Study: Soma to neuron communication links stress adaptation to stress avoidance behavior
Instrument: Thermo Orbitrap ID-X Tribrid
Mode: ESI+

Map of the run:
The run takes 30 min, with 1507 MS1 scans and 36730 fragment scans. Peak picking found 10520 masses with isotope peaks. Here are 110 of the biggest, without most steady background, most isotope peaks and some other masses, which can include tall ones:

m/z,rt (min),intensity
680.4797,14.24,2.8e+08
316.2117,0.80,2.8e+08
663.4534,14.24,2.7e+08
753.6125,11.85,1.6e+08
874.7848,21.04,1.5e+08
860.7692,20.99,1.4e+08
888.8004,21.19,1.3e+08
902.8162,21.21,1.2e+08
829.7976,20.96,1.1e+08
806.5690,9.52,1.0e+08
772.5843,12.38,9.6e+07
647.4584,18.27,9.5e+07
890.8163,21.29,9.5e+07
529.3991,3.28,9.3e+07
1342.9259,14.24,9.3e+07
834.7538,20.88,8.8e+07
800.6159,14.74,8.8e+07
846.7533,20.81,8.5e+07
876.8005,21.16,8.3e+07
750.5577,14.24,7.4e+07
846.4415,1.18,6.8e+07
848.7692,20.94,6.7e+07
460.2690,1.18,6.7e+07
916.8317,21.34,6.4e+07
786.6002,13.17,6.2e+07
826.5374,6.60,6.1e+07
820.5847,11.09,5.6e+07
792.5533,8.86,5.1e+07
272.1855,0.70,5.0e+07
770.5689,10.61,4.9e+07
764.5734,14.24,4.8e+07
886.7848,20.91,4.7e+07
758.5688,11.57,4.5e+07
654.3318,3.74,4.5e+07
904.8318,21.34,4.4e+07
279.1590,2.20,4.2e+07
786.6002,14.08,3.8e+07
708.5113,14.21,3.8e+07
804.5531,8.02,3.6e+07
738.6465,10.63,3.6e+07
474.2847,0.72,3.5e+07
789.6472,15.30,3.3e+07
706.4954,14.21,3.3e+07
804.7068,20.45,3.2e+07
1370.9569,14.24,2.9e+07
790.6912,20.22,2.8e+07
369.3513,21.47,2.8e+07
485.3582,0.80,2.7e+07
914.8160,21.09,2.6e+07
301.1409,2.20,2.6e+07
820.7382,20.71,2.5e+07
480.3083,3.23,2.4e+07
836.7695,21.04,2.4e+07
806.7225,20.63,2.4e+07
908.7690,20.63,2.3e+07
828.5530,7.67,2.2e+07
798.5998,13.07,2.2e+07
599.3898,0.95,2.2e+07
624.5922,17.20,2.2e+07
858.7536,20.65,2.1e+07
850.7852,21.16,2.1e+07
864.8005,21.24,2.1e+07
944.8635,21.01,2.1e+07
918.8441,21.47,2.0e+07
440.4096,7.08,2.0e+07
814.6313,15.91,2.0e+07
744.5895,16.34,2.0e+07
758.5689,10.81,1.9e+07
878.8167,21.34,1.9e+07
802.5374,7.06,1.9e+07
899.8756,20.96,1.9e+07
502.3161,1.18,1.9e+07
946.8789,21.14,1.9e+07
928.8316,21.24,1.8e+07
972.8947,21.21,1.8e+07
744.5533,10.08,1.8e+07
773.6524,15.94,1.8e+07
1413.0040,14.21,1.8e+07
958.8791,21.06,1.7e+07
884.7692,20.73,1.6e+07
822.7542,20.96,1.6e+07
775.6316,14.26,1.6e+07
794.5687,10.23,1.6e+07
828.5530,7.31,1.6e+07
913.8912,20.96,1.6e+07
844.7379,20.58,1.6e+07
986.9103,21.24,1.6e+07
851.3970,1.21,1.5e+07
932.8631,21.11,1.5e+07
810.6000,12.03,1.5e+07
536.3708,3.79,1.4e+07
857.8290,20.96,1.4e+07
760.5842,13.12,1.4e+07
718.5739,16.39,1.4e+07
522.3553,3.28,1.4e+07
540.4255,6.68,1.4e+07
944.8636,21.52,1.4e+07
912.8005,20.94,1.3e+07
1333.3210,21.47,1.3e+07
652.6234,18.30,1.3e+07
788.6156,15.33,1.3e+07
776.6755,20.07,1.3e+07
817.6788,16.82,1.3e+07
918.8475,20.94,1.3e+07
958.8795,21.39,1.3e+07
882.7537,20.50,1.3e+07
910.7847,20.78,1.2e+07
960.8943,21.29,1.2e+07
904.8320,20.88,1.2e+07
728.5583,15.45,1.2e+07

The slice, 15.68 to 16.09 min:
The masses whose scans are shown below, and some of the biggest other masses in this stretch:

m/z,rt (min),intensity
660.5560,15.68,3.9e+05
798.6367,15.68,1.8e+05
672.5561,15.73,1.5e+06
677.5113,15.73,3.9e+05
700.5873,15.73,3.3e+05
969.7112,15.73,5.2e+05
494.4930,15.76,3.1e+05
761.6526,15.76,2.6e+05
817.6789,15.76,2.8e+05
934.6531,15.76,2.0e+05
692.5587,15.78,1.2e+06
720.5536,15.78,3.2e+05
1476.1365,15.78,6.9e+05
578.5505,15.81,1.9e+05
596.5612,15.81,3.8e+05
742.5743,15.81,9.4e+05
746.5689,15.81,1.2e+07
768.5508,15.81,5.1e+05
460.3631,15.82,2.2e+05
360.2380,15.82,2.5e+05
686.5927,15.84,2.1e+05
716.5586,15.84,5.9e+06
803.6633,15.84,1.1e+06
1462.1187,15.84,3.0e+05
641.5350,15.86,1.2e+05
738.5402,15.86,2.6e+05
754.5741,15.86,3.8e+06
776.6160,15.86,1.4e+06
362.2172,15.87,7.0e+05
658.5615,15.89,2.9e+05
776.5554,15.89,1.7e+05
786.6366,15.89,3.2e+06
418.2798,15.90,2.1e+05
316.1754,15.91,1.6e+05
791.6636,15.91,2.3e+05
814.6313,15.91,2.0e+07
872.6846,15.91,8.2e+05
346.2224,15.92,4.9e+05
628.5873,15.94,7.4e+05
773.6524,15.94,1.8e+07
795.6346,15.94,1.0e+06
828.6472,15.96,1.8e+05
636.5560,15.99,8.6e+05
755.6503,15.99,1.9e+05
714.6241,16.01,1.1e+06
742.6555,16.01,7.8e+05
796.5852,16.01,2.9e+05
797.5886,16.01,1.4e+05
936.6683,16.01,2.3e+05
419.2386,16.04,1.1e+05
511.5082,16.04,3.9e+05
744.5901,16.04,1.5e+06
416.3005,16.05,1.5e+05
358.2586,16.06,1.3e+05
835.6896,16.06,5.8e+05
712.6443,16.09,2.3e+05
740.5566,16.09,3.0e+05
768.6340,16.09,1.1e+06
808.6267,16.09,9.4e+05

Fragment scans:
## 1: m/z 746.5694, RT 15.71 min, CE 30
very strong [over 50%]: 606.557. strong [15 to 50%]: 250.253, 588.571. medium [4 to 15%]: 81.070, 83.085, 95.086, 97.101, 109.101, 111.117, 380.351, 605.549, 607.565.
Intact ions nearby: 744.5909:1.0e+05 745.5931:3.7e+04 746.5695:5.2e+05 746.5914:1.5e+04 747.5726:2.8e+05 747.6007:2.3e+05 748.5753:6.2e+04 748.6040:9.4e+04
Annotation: Probably PE 36:1, C41H80NO8P, as [M+H]+. (p = 0.89).
Assigned peaks:
- 607.565: C39H75O4+
- 606.557: C35H77NO4P+
- 605.549: C39H73O4+
- 588.571: C39H74NO2+
- 380.351: C24H46NO2+
- 250.253: C17H32N+
- 111.117: C8H15+
- 109.101: C8H13+
- 97.101: C7H13+
- 95.086: C7H11+
- 83.085: C6H11+
- 81.070: C6H9+

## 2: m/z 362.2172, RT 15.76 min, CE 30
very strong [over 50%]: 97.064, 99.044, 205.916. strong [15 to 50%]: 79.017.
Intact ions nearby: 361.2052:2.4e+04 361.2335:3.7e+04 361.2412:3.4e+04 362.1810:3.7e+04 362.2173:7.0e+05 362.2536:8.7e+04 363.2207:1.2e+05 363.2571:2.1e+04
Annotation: Tentative composition C17H32NO7+. (p = 0.82).
Chance of each structure for C17H28O7 [M+NH4]+:
- [6-oxo-6-(2-prop-2-enoyloxyethoxy)hexyl] 6-hydroxyhexanoate, C=CC(=O)OCCOC(=O)CCCCCOC(=O)CCCCCO: 34%
- not listed: 66%
Assigned peaks:
- 99.044: C5H7O2+
- 97.064: C6H9O+
- 79.017: C5H3O+

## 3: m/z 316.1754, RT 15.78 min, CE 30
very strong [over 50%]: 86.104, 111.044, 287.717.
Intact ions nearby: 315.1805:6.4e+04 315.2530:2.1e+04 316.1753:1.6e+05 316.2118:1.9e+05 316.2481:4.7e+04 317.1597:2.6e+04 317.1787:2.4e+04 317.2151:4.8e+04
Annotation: Tentative composition C15H26NO6+. Another ion of the same compound would help confirm this. The spectrum may be mixed.

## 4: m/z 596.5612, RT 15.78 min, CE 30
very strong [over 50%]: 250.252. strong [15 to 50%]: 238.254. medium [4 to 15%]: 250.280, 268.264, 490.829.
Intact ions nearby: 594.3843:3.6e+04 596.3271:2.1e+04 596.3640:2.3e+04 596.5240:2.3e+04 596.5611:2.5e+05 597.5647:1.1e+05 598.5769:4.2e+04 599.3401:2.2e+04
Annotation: Probably Cer 37:1;O3, C37H73NO4, as [M+H]+. (p = 0.87).
Assigned peaks:
- 268.264: C17H34NO+
- 250.252: C17H32N+

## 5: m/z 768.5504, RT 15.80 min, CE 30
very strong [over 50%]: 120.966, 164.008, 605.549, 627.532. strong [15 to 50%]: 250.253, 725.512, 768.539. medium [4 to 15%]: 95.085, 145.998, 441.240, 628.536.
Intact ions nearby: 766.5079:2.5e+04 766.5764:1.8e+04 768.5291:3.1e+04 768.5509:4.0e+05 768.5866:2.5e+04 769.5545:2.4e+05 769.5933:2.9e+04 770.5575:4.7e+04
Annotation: [M+Na]+ of PE 36:1, C41H80NO8P. (p = 0.96).
Assigned peaks:
- 627.532: C39H72NaO4+
- 605.549: C39H73O4+
- 250.253: C17H32N+
- 164.008: C2H8NNaO4P+
- 145.998: C2H6NNaO3P+
- 95.085: C7H11+

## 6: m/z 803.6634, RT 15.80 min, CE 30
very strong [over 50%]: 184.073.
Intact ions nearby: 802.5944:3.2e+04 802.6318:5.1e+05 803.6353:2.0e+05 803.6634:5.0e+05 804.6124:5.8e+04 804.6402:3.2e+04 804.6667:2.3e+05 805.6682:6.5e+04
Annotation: Tentative composition C45H92N2O7P+. (p = 0.72).
Assigned peaks:
- 184.073: C5H15NO4P+

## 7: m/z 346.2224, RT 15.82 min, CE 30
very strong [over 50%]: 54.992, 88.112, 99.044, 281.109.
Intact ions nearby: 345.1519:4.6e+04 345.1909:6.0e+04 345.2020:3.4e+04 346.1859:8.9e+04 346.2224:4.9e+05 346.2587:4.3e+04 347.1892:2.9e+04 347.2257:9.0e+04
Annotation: Tentative composition C17H32NO6+. (p = 0.52).
Assigned peaks:
- 99.044: C5H7O2+
- 88.112: C5H14N+

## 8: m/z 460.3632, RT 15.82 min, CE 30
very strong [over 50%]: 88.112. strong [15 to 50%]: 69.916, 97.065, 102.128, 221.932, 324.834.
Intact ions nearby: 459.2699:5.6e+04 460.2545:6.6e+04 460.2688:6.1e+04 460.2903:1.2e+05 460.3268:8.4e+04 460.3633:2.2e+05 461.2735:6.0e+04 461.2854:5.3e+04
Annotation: The ion is C25H50NO6+. This scan alone may not settle the call. (p = 0.95) The spectrum may be mixed.
Assigned peaks:
- 97.065: C6H9O+

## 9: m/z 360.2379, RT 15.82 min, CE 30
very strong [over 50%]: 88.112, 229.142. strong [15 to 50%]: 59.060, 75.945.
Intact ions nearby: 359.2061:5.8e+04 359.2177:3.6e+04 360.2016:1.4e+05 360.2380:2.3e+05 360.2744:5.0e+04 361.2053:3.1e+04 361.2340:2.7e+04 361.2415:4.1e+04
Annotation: Tentative composition C18H34NO6+. (p = 0.52).
Assigned peaks:
- 229.142: C12H21O4+
- 88.112: C5H14N+

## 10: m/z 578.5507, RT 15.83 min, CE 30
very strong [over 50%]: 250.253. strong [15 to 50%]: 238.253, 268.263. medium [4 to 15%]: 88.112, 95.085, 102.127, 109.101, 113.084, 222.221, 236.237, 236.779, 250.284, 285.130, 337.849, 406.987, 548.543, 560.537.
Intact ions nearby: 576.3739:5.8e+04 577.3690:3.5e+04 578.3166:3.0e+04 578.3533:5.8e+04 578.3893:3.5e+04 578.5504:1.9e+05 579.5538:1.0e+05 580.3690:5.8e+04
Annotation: Comes out with scan 4, and the two masses fit one molecule, C37H73NO4, as [M+H]+ there and [M+H-H2O]+ here. That would make the ion C37H72NO3+.
Assigned peaks:
- 268.263: C17H34NO+
- 250.253: C17H32N+
- 238.253: C16H32N+
- 236.237: C16H30N+
- 222.221: C15H28N+
- 109.101: C8H13+
- 102.127: C6H16N+
- 95.085: C7H11+
- 88.112: C5H14N+

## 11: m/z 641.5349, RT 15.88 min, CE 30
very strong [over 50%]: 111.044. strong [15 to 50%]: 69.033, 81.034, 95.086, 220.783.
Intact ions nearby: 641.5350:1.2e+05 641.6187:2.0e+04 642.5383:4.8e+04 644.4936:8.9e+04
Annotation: Tentative composition C38H73O7+. Another ion of the same compound would help confirm this. (p = 0.83).
Assigned peaks:
- 111.044: C6H7O2+
- 95.086: C7H11+
- 81.034: C5H5O+
- 69.033: C4H5O+

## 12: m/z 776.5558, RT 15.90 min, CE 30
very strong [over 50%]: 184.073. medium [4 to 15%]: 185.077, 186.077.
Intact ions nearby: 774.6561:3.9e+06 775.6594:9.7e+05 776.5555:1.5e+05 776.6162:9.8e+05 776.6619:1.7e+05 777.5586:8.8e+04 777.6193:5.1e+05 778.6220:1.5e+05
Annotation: The ion is C43H80NNaO7P+. (p = 0.98) Class: Glycerophospholipids. Another ion of the same compound would help confirm this.

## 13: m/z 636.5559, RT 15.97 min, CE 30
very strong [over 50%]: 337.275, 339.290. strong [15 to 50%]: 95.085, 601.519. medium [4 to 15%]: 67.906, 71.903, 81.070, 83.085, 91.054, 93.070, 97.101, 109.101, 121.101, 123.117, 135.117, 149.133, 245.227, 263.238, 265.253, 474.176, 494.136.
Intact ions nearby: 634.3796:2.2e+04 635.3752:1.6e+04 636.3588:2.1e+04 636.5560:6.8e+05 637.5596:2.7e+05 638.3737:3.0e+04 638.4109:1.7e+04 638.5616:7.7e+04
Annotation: DG 18:1_18:2, C39H70O5, [M+NH4]+; diacylglycerol by its class-specific fragments.
Assigned peaks:
- 601.519: C39H69O4+ (loss of H2O + NH3)
- 339.290: C21H39O3+
- 265.253: C18H33O+
- 135.117: C10H15+
- 123.117: C9H15+
- 121.101: C9H13+
- 109.101: C8H13+
- 97.101: C7H13+
- 95.085: C7H11+
- 93.070: C7H9+
- 91.054: C7H7+
- 83.085: C6H11+
- 81.070: C6H9+

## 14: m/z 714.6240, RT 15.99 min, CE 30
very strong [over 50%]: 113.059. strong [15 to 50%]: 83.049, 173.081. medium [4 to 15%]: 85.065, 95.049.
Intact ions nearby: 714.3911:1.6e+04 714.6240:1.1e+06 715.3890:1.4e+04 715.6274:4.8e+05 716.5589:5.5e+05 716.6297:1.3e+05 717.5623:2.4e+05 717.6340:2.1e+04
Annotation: Tentative composition C42H84NO7+. (p = 0.75).
Assigned peaks:
- 173.081: C8H13O4+
- 113.059: C6H9O2+
- 95.049: C6H7O+
- 85.065: C5H9O+
- 83.049: C5H7O+

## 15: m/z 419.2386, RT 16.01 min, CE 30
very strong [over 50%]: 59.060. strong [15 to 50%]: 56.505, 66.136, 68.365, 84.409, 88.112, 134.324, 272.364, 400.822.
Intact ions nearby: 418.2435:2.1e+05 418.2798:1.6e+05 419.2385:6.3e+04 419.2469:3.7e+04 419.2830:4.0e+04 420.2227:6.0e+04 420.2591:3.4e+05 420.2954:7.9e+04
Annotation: Tentative composition C19H35N2O8+. Another ion of the same compound would help confirm this. Some main peaks are unassigned, so the spectrum may be mixed. The spectrum may be mixed.

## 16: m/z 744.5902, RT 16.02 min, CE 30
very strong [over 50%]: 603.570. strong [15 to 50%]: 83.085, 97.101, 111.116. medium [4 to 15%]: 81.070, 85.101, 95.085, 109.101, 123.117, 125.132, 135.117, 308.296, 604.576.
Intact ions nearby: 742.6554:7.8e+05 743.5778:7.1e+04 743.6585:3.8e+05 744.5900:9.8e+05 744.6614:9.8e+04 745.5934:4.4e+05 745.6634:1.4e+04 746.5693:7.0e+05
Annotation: The ion is C42H83NO7P+. (p = 1.00). Class: Glycerophospholipids.
Assigned peaks:
- 603.570: C40H75O3+
- 135.117: C10H15+
- 125.132: C9H17+
- 123.117: C9H15+
- 111.116: C8H15+
- 109.101: C8H13+
- 97.101: C7H13+
- 95.085: C7H11+
- 85.101: C6H13+
- 83.085: C6H11+
- 81.070: C6H9+

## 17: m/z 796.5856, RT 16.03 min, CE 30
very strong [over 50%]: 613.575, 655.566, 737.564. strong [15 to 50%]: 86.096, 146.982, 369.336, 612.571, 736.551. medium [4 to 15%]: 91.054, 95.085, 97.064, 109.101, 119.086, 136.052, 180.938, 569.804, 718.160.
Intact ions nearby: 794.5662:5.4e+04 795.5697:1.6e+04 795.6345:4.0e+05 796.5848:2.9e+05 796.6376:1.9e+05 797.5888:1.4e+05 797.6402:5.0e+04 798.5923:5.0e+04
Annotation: Ion C45H83NO8P+, likely [M+H]+ of C45H82NO8P; structure open. (p = 0.96). Class: Glycerophospholipids.
Assigned peaks:
- 655.566: C43H75O4+
- 613.575: C38H77O5+
- 612.571: C41H74NO2+
- 369.336: C23H45O3+
- 119.086: C9H11+
- 109.101: C8H13+
- 97.064: C6H9O+
- 95.085: C7H11+
- 91.054: C7H7+
- 86.096: C5H12N+

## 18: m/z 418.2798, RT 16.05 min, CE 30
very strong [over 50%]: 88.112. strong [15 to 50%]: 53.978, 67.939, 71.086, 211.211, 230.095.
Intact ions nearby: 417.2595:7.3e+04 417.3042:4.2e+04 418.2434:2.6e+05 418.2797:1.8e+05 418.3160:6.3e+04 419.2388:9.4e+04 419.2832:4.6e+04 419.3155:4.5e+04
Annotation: Small ions: 88.112 C5H14N+, 71.086 C5H11+. Tentative formulas, best first: C21H40NO7+, score 0.21. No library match. The spectrum may be mixed.

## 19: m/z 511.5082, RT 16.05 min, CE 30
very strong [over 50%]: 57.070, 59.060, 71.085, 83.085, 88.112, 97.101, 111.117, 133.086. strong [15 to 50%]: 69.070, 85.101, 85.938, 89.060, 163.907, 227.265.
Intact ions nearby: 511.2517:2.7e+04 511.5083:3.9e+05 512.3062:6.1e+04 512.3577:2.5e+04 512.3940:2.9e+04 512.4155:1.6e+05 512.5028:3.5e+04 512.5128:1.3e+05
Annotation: Tentative composition C33H67O3+. (p = 0.78).
Assigned peaks:
- 111.117: C8H15+
- 97.101: C7H13+
- 85.101: C6H13+
- 83.085: C6H11+
- 71.085: C5H11+
- 69.070: C5H9+
- 57.070: C4H9+

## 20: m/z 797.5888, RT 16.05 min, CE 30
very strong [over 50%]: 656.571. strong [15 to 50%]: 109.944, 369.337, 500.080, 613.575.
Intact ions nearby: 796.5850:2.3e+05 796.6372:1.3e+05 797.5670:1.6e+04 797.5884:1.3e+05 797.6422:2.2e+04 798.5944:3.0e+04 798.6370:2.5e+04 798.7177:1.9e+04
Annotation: [M+H]+ of PE 40:4, C45H82NO8P. The selected precursor is its M+1 isotope peak. (p = 0.92)

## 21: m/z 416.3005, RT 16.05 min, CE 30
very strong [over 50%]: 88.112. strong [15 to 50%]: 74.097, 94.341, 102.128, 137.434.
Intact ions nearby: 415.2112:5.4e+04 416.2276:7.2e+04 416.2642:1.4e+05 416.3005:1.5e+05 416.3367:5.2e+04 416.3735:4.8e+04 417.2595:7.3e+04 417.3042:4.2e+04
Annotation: Tentative composition C22H42NO6+. (p = 0.72) The spectrum may be mixed.
Assigned peaks:
- 102.128: C6H16N+
- 88.112: C5H14N+
- 74.097: C4H12N+

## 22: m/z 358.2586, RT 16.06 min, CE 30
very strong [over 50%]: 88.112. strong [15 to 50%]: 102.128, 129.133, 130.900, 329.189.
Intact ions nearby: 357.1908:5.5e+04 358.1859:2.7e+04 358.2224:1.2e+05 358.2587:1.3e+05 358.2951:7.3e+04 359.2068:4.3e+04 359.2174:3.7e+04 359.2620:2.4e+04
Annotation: The ion is C19H36NO5+. (p = 0.91).
Assigned peaks:
- 102.128: C6H16N+
- 88.112: C5H14N+

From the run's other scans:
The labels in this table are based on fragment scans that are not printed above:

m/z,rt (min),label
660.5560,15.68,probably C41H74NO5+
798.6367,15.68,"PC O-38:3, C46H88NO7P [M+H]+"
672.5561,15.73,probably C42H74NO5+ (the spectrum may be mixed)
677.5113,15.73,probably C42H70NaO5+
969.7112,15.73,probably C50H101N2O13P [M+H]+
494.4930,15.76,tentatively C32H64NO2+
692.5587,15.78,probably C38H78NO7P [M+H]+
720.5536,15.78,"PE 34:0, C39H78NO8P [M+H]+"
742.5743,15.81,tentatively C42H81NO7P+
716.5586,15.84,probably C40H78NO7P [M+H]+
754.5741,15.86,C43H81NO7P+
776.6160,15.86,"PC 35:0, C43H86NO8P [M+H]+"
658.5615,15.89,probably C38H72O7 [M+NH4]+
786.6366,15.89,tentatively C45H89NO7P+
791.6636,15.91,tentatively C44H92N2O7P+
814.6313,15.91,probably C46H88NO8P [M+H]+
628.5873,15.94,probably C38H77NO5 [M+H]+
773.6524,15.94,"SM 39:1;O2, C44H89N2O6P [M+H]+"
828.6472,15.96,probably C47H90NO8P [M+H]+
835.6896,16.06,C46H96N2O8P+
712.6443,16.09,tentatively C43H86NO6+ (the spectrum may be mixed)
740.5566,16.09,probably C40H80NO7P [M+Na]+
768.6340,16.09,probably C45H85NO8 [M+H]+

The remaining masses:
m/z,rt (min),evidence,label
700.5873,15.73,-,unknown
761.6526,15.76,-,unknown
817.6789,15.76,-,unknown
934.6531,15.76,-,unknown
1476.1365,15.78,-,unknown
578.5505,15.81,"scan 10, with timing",probably [M+H-H2O]+ of the molecule that gives 596.5612 (likely Cer 37:1;O3)
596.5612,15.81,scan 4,"likely Cer 37:1;O3, C37H73NO4 [M+H]+"
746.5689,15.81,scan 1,"likely PE 36:1, C41H80NO8P [M+H]+"
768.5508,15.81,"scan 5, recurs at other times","PE 36:1, C41H80NO8P [M+Na]+ (perhaps background, or a peak's tail)"
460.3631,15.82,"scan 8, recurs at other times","probably C25H50NO6+ (the spectrum may be mixed) (perhaps background, or a peak's tail)"
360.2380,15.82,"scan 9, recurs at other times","tentatively C18H34NO6+ (perhaps background, or a peak's tail)"
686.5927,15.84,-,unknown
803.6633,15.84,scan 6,tentatively C45H92N2O7P+
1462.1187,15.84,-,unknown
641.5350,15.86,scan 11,tentatively C38H73O7+
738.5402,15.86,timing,probably [M+Na]+ of the molecule that gives 716.5586 (C40H78NO7P)
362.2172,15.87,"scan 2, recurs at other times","tentatively C17H32NO7+ (perhaps background, or a peak's tail)"
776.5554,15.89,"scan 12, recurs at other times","probably C43H80NNaO7P+ (perhaps background, or a peak's tail)"
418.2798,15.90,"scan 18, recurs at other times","unknown (perhaps background, or a peak's tail)"
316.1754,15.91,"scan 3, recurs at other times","tentatively C15H26NO6+ (the spectrum may be mixed) (perhaps background, or a peak's tail)"
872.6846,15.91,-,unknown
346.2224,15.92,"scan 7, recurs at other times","tentatively C17H32NO6+ (perhaps background, or a peak's tail)"
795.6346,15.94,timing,probably [M+Na]+ of the molecule that gives 773.6524 (SM 39:1;O2)
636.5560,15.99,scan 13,"DG 18:1_18:2, C39H70O5 [M+NH4]+"
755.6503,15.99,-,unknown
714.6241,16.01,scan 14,tentatively C42H84NO7+
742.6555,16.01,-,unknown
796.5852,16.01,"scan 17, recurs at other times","probably C45H82NO8P [M+H]+ (perhaps background, or a peak's tail)"
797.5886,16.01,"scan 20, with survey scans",probably an isotope peak of 796.5852
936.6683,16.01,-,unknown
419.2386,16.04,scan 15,tentatively C19H35N2O8+ (the spectrum may be mixed)
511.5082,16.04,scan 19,tentatively C33H67O3+
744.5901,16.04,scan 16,C42H83NO7P+
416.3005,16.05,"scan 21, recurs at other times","tentatively C22H42NO6+ (the spectrum may be mixed) (perhaps background, or a peak's tail)"
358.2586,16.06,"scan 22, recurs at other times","C19H36NO5+ (perhaps background, or a peak's tail)"
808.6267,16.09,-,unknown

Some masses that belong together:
- At 15.81 min, 2 masses probably come from one molecule, likely Cer 37:1;O3 (C37H73NO4): 596.5612 [M+H]+ and 578.5505 [M+H-H2O]+.
- At 15.84 min, 2 masses probably come from one molecule, C40H78NO7P: 716.5586 [M+H]+ and 738.5402 [M+Na]+.
- At 15.94 min, 2 masses probably come from one molecule, SM 39:1;O2 (C44H89N2O6P): 773.6524 [M+H]+ and 795.6346 [M+Na]+.